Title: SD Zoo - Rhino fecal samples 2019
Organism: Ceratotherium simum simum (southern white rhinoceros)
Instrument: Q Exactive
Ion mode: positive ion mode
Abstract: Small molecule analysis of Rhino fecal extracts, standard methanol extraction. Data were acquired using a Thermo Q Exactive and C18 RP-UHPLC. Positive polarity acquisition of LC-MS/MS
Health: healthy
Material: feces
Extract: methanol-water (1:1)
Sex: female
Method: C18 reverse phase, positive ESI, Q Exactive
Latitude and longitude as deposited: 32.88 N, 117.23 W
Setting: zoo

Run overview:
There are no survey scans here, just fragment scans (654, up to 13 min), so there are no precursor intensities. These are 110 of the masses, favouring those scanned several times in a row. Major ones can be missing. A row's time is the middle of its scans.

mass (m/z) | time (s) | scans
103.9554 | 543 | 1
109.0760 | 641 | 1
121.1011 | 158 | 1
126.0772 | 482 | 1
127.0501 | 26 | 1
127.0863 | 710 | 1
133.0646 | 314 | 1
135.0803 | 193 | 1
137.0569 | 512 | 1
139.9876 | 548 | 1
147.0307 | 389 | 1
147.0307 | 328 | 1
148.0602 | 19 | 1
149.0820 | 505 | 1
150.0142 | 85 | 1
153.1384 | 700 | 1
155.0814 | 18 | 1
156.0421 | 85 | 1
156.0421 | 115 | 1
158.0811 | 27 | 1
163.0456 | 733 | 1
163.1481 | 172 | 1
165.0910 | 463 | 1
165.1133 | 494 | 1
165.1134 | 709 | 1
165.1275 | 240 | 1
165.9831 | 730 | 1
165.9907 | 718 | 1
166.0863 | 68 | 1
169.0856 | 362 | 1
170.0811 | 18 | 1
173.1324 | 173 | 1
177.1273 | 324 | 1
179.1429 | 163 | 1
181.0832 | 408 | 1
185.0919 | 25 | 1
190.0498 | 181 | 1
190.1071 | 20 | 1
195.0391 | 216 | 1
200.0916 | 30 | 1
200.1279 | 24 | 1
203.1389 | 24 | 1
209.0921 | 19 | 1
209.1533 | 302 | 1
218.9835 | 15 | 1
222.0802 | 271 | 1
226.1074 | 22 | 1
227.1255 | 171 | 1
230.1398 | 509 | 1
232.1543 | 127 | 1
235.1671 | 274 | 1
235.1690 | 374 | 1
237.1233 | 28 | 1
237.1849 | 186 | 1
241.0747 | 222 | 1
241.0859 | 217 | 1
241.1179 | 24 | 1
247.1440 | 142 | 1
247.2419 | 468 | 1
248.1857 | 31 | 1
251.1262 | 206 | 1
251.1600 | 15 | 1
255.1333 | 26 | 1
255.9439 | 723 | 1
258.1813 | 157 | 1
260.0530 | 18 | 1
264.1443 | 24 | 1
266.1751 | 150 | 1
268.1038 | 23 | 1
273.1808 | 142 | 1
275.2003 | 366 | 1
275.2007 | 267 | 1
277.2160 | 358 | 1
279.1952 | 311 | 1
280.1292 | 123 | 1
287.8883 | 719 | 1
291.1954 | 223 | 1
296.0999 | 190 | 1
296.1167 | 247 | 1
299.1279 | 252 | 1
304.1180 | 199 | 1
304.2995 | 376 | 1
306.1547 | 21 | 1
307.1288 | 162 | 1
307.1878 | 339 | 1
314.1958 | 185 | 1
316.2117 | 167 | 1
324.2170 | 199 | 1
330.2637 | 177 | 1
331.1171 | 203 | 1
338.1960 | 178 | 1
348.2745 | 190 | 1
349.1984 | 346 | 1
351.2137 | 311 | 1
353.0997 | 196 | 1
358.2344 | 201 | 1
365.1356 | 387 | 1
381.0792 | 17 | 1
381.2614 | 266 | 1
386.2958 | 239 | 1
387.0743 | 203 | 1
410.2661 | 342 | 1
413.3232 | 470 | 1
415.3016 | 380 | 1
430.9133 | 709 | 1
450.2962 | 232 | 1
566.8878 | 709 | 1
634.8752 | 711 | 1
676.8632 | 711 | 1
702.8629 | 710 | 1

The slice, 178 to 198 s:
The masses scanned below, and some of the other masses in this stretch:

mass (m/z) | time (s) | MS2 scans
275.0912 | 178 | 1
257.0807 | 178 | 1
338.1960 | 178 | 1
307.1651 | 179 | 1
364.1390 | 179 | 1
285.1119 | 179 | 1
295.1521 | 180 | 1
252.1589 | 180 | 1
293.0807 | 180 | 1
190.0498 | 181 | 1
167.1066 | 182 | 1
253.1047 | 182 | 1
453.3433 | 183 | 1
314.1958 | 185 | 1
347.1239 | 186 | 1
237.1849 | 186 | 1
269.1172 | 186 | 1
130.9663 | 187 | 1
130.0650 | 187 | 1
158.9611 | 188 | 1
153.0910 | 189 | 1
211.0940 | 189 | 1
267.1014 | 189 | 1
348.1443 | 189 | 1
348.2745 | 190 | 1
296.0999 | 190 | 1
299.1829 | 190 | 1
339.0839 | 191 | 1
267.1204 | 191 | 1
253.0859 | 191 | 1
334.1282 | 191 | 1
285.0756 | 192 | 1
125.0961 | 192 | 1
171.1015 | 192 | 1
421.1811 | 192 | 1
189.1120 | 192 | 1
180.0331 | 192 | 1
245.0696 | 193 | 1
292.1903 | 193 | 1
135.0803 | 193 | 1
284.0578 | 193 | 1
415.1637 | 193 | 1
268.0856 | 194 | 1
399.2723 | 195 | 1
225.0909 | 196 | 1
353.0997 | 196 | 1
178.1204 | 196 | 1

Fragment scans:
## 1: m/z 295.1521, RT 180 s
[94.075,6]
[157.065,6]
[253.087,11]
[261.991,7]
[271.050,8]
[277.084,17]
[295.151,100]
Best ion formula, uncertain: C14H24NaO5+. This scan alone may not settle the call.

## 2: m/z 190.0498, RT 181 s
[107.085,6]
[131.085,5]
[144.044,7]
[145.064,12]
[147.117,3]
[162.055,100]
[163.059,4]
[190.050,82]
[M+H]+ of C10H7NO3; best candidate, uncertain: Kynurenic acid, O=C(O)c1cc(=O)c2ccccc2[nH]1. Estimated probability 0.51. Class: Quinolines and derivatives.
Peak formulas, by exact mass: 144.044 C9H6NO+ (CH2O2 lost); 162.055 C9H8NO2+ (CO lost); 190.050 C10H8NO3+ precursor
Possible structures for C10H7NO3 [M+H]+ (probability): Kynurenic acid, O=C(O)c1cc(=O)c2ccccc2[nH]1: 51%; 8-hydroxy-2-quinolinecarboxylic acid, O=C(O)c1ccc2cccc(O)c2n1: 7%; other: 42%

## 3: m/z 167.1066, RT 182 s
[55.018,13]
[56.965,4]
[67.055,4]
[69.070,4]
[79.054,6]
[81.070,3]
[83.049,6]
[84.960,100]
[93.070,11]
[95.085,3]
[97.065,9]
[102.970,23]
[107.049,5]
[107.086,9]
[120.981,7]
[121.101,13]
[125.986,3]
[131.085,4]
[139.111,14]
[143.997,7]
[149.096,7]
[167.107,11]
Ion formula C10H15O2+; adduct and structure open. Some main peaks are unassigned, so the spectrum may be mixed.

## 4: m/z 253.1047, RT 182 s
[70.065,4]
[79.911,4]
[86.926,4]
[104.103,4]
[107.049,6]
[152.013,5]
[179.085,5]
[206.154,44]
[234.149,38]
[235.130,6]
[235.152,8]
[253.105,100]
Low-mass fragments fit 70.065 C4H8N+. Formula: undetermined. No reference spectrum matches.

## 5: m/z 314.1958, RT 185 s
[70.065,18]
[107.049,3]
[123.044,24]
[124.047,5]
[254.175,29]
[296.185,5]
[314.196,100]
Ion formula C16H28NO5+; adduct and structure open. This scan alone may not settle the call. Estimated probability 0.97.
Peak formulas, by exact mass: 70.065 C4H8N+; 107.049 C7H7O+; 123.044 C7H7O2+; 254.175 C14H24NO3+ (C2H4O2 lost); 296.185 C16H26NO4+ (H2O lost); 314.196 C16H28NO5+ precursor

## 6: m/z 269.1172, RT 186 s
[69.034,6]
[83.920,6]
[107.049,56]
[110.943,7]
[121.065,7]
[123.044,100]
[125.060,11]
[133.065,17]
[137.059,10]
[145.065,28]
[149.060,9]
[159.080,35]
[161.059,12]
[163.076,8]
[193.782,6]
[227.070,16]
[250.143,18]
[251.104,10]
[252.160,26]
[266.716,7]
Ion C17H17O3+, likely [M+H]+ of C17H16O3; structure open. Estimated probability 0.75.
Peak formulas, by exact mass: 69.034 C4H5O+; 107.049 C7H7O+; 121.065 C8H9O+; 123.044 C7H7O2+; 125.060 C7H9O2+; 133.065 C9H9O+; 137.059 C8H9O2+; 145.065 C10H9O+; 149.060 C9H9O2+; 159.080 C11H11O+; 161.059 C10H9O2+; 163.076 C10H11O2+; 227.070 C14H11O3+ (C3H6 lost)

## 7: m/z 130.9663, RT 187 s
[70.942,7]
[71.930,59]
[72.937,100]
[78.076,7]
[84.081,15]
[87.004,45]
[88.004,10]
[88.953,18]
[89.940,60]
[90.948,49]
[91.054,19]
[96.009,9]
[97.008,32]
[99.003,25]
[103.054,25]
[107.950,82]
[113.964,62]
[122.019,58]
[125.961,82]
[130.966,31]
Probably not a sample metabolite as such: iron adduct ion, FeC2H5NO2+. Estimated probability 0.97.

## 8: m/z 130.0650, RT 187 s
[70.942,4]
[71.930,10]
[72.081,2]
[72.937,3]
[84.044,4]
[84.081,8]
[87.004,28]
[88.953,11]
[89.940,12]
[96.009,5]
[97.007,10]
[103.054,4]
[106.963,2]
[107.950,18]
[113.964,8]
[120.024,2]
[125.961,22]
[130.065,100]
Best ion formula, uncertain: C9H8N+. Some main peaks are unassigned, so the spectrum may be mixed.

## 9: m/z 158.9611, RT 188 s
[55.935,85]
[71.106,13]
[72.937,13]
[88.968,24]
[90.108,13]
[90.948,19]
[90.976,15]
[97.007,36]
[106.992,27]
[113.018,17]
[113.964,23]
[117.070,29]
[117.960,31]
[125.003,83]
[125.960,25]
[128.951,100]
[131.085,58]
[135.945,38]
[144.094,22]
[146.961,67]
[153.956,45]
Likely inorganic or metal-containing ion. Estimated probability 0.80.

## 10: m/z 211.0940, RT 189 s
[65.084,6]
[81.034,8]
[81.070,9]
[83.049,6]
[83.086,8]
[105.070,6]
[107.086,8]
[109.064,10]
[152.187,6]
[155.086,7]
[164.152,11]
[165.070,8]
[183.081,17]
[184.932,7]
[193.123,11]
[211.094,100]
Best ion formula, uncertain: C9H16NaO4+. This scan alone may not settle the call.

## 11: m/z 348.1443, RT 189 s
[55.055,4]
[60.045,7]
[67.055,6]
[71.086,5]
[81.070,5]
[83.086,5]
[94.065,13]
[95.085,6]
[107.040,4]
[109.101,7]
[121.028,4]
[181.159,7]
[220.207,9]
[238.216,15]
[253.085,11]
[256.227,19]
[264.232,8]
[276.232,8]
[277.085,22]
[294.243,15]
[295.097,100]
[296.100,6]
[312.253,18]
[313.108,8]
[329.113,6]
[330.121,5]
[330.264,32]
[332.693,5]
Ion C18H22NO6+, likely [M+NH4]+ of C18H18O6; structure open. Estimated probability 0.82.
Peak formulas, by exact mass: 55.055 C4H7+; 67.055 C5H7+; 71.086 C5H11+; 81.070 C6H9+; 83.086 C6H11+; 95.085 C7H11+; 109.101 C8H13+; 121.028 C7H5O2+; 253.085 C16H13O3+; 277.085 C18H13O3+; 295.097 C18H15O4+ (2 H2O + NH3 lost); 313.108 C18H17O5+ (H2O + NH3 lost)
Possible structures for C18H18O6 [M+NH4]+ (probability): O=C(O)CCc1ccc(O)c(-c2cc(CCC(=O)O)ccc2O)c1: 11%; other: 89%

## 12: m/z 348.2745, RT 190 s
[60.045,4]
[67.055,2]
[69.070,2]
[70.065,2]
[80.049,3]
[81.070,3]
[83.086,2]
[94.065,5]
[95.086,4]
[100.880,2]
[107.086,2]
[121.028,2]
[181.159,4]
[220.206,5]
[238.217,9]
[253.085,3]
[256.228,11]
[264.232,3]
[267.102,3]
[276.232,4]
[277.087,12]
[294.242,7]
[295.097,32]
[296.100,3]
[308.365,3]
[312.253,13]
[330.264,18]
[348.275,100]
Ion C18H38NO5+, likely [M+H]+ of C18H37NO5; structure open. Estimated probability 0.96.
Peak formulas, by exact mass: 60.045 C2H6NO+; 67.055 C5H7+; 69.070 C5H9+; 70.065 C4H8N+; 80.049 C5H6N+; 81.070 C6H9+; 83.086 C6H11+; 94.065 C6H8N+; 95.086 C7H11+; 107.086 C8H11+; 121.028 C7H5O2+; 181.159 C12H21O+; 220.206 C15H26N+; 238.217 C15H28NO+; 256.228 C15H30NO2+ (C3H8O3 lost); 264.232 C17H30NO+; 276.232 C18H30NO+; 294.242 C18H32NO2+ (3 H2O lost); 312.253 C18H34NO3+ (2 H2O lost); 330.264 C18H36NO4+ (H2O lost); 348.275 C18H38NO5+ precursor
Possible structures for C18H37NO5 [M+H]+ (probability): OCCCCCCCCCCCCC(O)C1NC(CO)C(O)C1O: 18%; Broussonetine M, OCCCC(O)CCCCCCCCCC1NC(CO)C(O)C1O: 13%; OCCCCC(O)CCCCCCCCC1NC(CO)C(O)C1O: 8%; other: 61%

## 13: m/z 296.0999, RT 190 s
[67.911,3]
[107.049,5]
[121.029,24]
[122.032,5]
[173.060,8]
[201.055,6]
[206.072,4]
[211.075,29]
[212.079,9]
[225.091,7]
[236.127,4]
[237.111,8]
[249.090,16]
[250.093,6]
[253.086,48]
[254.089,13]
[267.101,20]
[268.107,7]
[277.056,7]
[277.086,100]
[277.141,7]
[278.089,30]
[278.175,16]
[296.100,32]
Best ion formula, uncertain: C18H15O4+. The selected precursor is its M+1 isotope peak. Estimated probability 0.88.

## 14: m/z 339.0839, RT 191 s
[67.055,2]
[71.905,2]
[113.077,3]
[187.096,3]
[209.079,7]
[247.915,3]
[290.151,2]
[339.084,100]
Best ion formula, uncertain: C17H16NaO6+. This scan alone may not settle the call.

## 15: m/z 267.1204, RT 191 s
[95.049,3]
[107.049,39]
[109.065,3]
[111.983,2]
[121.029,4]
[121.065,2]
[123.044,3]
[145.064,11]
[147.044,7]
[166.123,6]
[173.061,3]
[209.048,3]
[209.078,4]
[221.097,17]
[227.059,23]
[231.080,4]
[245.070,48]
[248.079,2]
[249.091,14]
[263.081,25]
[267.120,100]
Ion formula C12H20NaO5+; adduct and structure open. Another ion of the same compound would help confirm this.

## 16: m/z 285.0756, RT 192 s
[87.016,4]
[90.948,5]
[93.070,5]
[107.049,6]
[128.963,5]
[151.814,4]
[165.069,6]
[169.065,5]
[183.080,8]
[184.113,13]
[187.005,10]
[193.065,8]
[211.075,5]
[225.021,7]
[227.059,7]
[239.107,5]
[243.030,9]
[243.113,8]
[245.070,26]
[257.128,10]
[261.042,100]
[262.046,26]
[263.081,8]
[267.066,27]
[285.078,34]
Ion formula C16H13O5+; adduct and structure open. This scan alone may not settle the call. Some main peaks are unassigned, so the spectrum may be mixed.

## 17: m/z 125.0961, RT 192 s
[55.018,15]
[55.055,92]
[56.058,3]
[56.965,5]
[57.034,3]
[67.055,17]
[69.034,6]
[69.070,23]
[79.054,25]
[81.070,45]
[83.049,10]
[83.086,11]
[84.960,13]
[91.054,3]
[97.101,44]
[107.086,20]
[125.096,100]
Ion C8H13O+, likely [M+H]+ of C8H12O; structure open. Estimated probability 0.79.
Peak formulas, by exact mass: 55.018 C3H3O+ (C5H10 lost); 55.055 C4H7+ (C4H6O lost); 67.055 C5H7+ (C3H6O lost); 69.034 C4H5O+ (C4H8 lost); 69.070 C5H9+ (C3H4O lost); 79.054 C6H7+ (C2H6O lost); 81.070 C6H9+ (C2H4O lost); 83.049 C5H7O+ (C3H6 lost); 83.086 C6H11+ (C2H2O lost); 97.101 C7H13+ (CO lost); 107.086 C8H11+ (H2O lost); 125.096 C8H13O+ precursor

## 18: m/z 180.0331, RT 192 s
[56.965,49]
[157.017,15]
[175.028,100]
Probably not a sample metabolite as such: calcium adduct ion, CaC7H10NO2+. Estimated probability 0.60.

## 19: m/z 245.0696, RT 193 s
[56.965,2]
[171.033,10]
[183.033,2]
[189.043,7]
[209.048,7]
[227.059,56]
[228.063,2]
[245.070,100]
Likely metal adduct ion. Estimated probability 0.92.

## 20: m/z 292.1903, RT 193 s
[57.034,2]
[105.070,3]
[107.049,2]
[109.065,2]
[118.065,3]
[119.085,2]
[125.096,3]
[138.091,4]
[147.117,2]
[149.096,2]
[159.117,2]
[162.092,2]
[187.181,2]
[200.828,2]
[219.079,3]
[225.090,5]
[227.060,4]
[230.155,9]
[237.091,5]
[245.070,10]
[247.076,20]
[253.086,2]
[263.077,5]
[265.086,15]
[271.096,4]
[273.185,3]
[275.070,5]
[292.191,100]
Low-mass fragments fit 159.117 C12H15+, 149.096 C10H13O+, 147.117 C11H15+, 138.091 C8H12NO+, 125.096 C8H13O+, 119.085 C9H11+, 118.065 C8H8N+, 109.065 C7H9O+, 107.049 C7H7O+, 105.070 C8H9+, 57.034 C3H5O+. Formula: undetermined. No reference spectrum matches.

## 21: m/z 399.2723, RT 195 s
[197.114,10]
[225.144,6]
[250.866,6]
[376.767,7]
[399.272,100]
Best ion formula, uncertain: C20H40NaO6+. This scan alone may not settle the call.

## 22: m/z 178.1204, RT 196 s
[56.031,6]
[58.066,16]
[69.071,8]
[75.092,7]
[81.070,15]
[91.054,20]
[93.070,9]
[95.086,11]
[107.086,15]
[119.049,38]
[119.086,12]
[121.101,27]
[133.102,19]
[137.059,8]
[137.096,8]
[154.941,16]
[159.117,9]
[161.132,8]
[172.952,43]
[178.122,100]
Ion C11H16NO+, likely [M+H]+ of C11H15NO; structure open. Estimated probability 0.83.
Peak formulas, by exact mass: 58.066 C3H8N+; 69.071 C5H9+; 81.070 C6H9+ (C5H7NO lost); 91.054 C7H7+ (C4H9NO lost); 93.070 C7H9+ (C4H7NO lost); 95.086 C7H11+ (C4H5NO lost); 107.086 C8H11+ (C3H5NO lost); 119.049 C8H7O+ (C3H9N lost); 119.086 C9H11+ (C2H5NO lost); 121.101 C9H13+ (C2H3NO lost); 133.102 C10H13+ (CH3NO lost); 137.096 C9H13O+ (C2H3N lost); 178.122 C11H16NO+ precursor

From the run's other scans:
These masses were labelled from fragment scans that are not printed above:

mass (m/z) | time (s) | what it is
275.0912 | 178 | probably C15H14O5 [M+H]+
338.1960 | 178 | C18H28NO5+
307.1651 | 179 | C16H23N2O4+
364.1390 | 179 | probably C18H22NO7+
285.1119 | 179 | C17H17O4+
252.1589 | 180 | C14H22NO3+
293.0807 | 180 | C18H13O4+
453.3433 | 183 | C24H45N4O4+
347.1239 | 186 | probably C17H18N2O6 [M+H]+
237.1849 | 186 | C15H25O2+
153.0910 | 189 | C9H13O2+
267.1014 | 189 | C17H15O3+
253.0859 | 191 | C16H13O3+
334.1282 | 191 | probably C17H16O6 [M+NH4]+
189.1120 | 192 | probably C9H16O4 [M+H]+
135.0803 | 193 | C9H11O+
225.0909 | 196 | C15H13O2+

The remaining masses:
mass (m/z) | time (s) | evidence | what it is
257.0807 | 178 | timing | probably [M+H-H2O]+ of the molecule that gives 275.0912 (C15H14O5)
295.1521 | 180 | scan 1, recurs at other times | tentatively C14H24NaO5+ (perhaps background, or a peak's tail)
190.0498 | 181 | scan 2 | tentatively Kynurenic acid, C10H7NO3 [M+H]+
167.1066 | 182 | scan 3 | probably C10H15O2+ (the spectrum may be mixed)
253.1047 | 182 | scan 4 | unlabelled
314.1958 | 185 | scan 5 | probably C16H28NO5+
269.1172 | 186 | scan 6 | probably C17H16O3 [M+H]+
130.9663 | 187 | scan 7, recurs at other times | probably an iron adduct ion (perhaps background, or a peak's tail)
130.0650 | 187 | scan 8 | tentatively C9H8N+ (the spectrum may be mixed)
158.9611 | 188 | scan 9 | probably an inorganic or metal-containing ion
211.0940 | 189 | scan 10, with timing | probably [M+Na]+ of the molecule that gives 189.1120 (C9H16O4)
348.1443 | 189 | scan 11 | probably C18H18O6 [M+NH4]+
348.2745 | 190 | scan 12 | probably C18H37NO5 [M+H]+
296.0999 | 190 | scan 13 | perhaps an isotope peak of C18H15O4+
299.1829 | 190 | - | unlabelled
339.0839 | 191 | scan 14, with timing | probably [M+Na]+ of the molecule that gives 334.1282 (C17H16O6)
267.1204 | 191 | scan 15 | probably C12H20NaO5+
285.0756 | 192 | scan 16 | probably C16H13O5+ (the spectrum may be mixed)
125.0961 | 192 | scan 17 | probably C8H12O [M+H]+
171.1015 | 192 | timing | probably [M+H-H2O]+ of the molecule that gives 189.1120 (C9H16O4)
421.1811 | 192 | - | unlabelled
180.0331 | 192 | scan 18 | probably a calcium adduct ion
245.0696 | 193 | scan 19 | probably a metal adduct ion
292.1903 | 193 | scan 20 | unlabelled
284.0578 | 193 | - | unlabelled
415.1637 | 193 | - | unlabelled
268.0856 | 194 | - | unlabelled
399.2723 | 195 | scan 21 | tentatively C20H40NaO6+
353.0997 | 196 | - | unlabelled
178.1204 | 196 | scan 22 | probably C11H15NO [M+H]+

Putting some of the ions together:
- At 178 s, 2 masses probably come from one molecule, C15H14O5: 275.0912 [M+H]+ and 257.0807 [M+H-H2O]+.
- At 191 s, 2 masses probably come from one molecule, C17H16O6: 334.1282 [M+NH4]+ and 339.0839 [M+Na]+.
- At 192 s, 3 masses probably come from one molecule, C9H16O4: 189.1120 [M+H]+, 211.0940 [M+Na]+ and 171.1015 [M+H-H2O]+.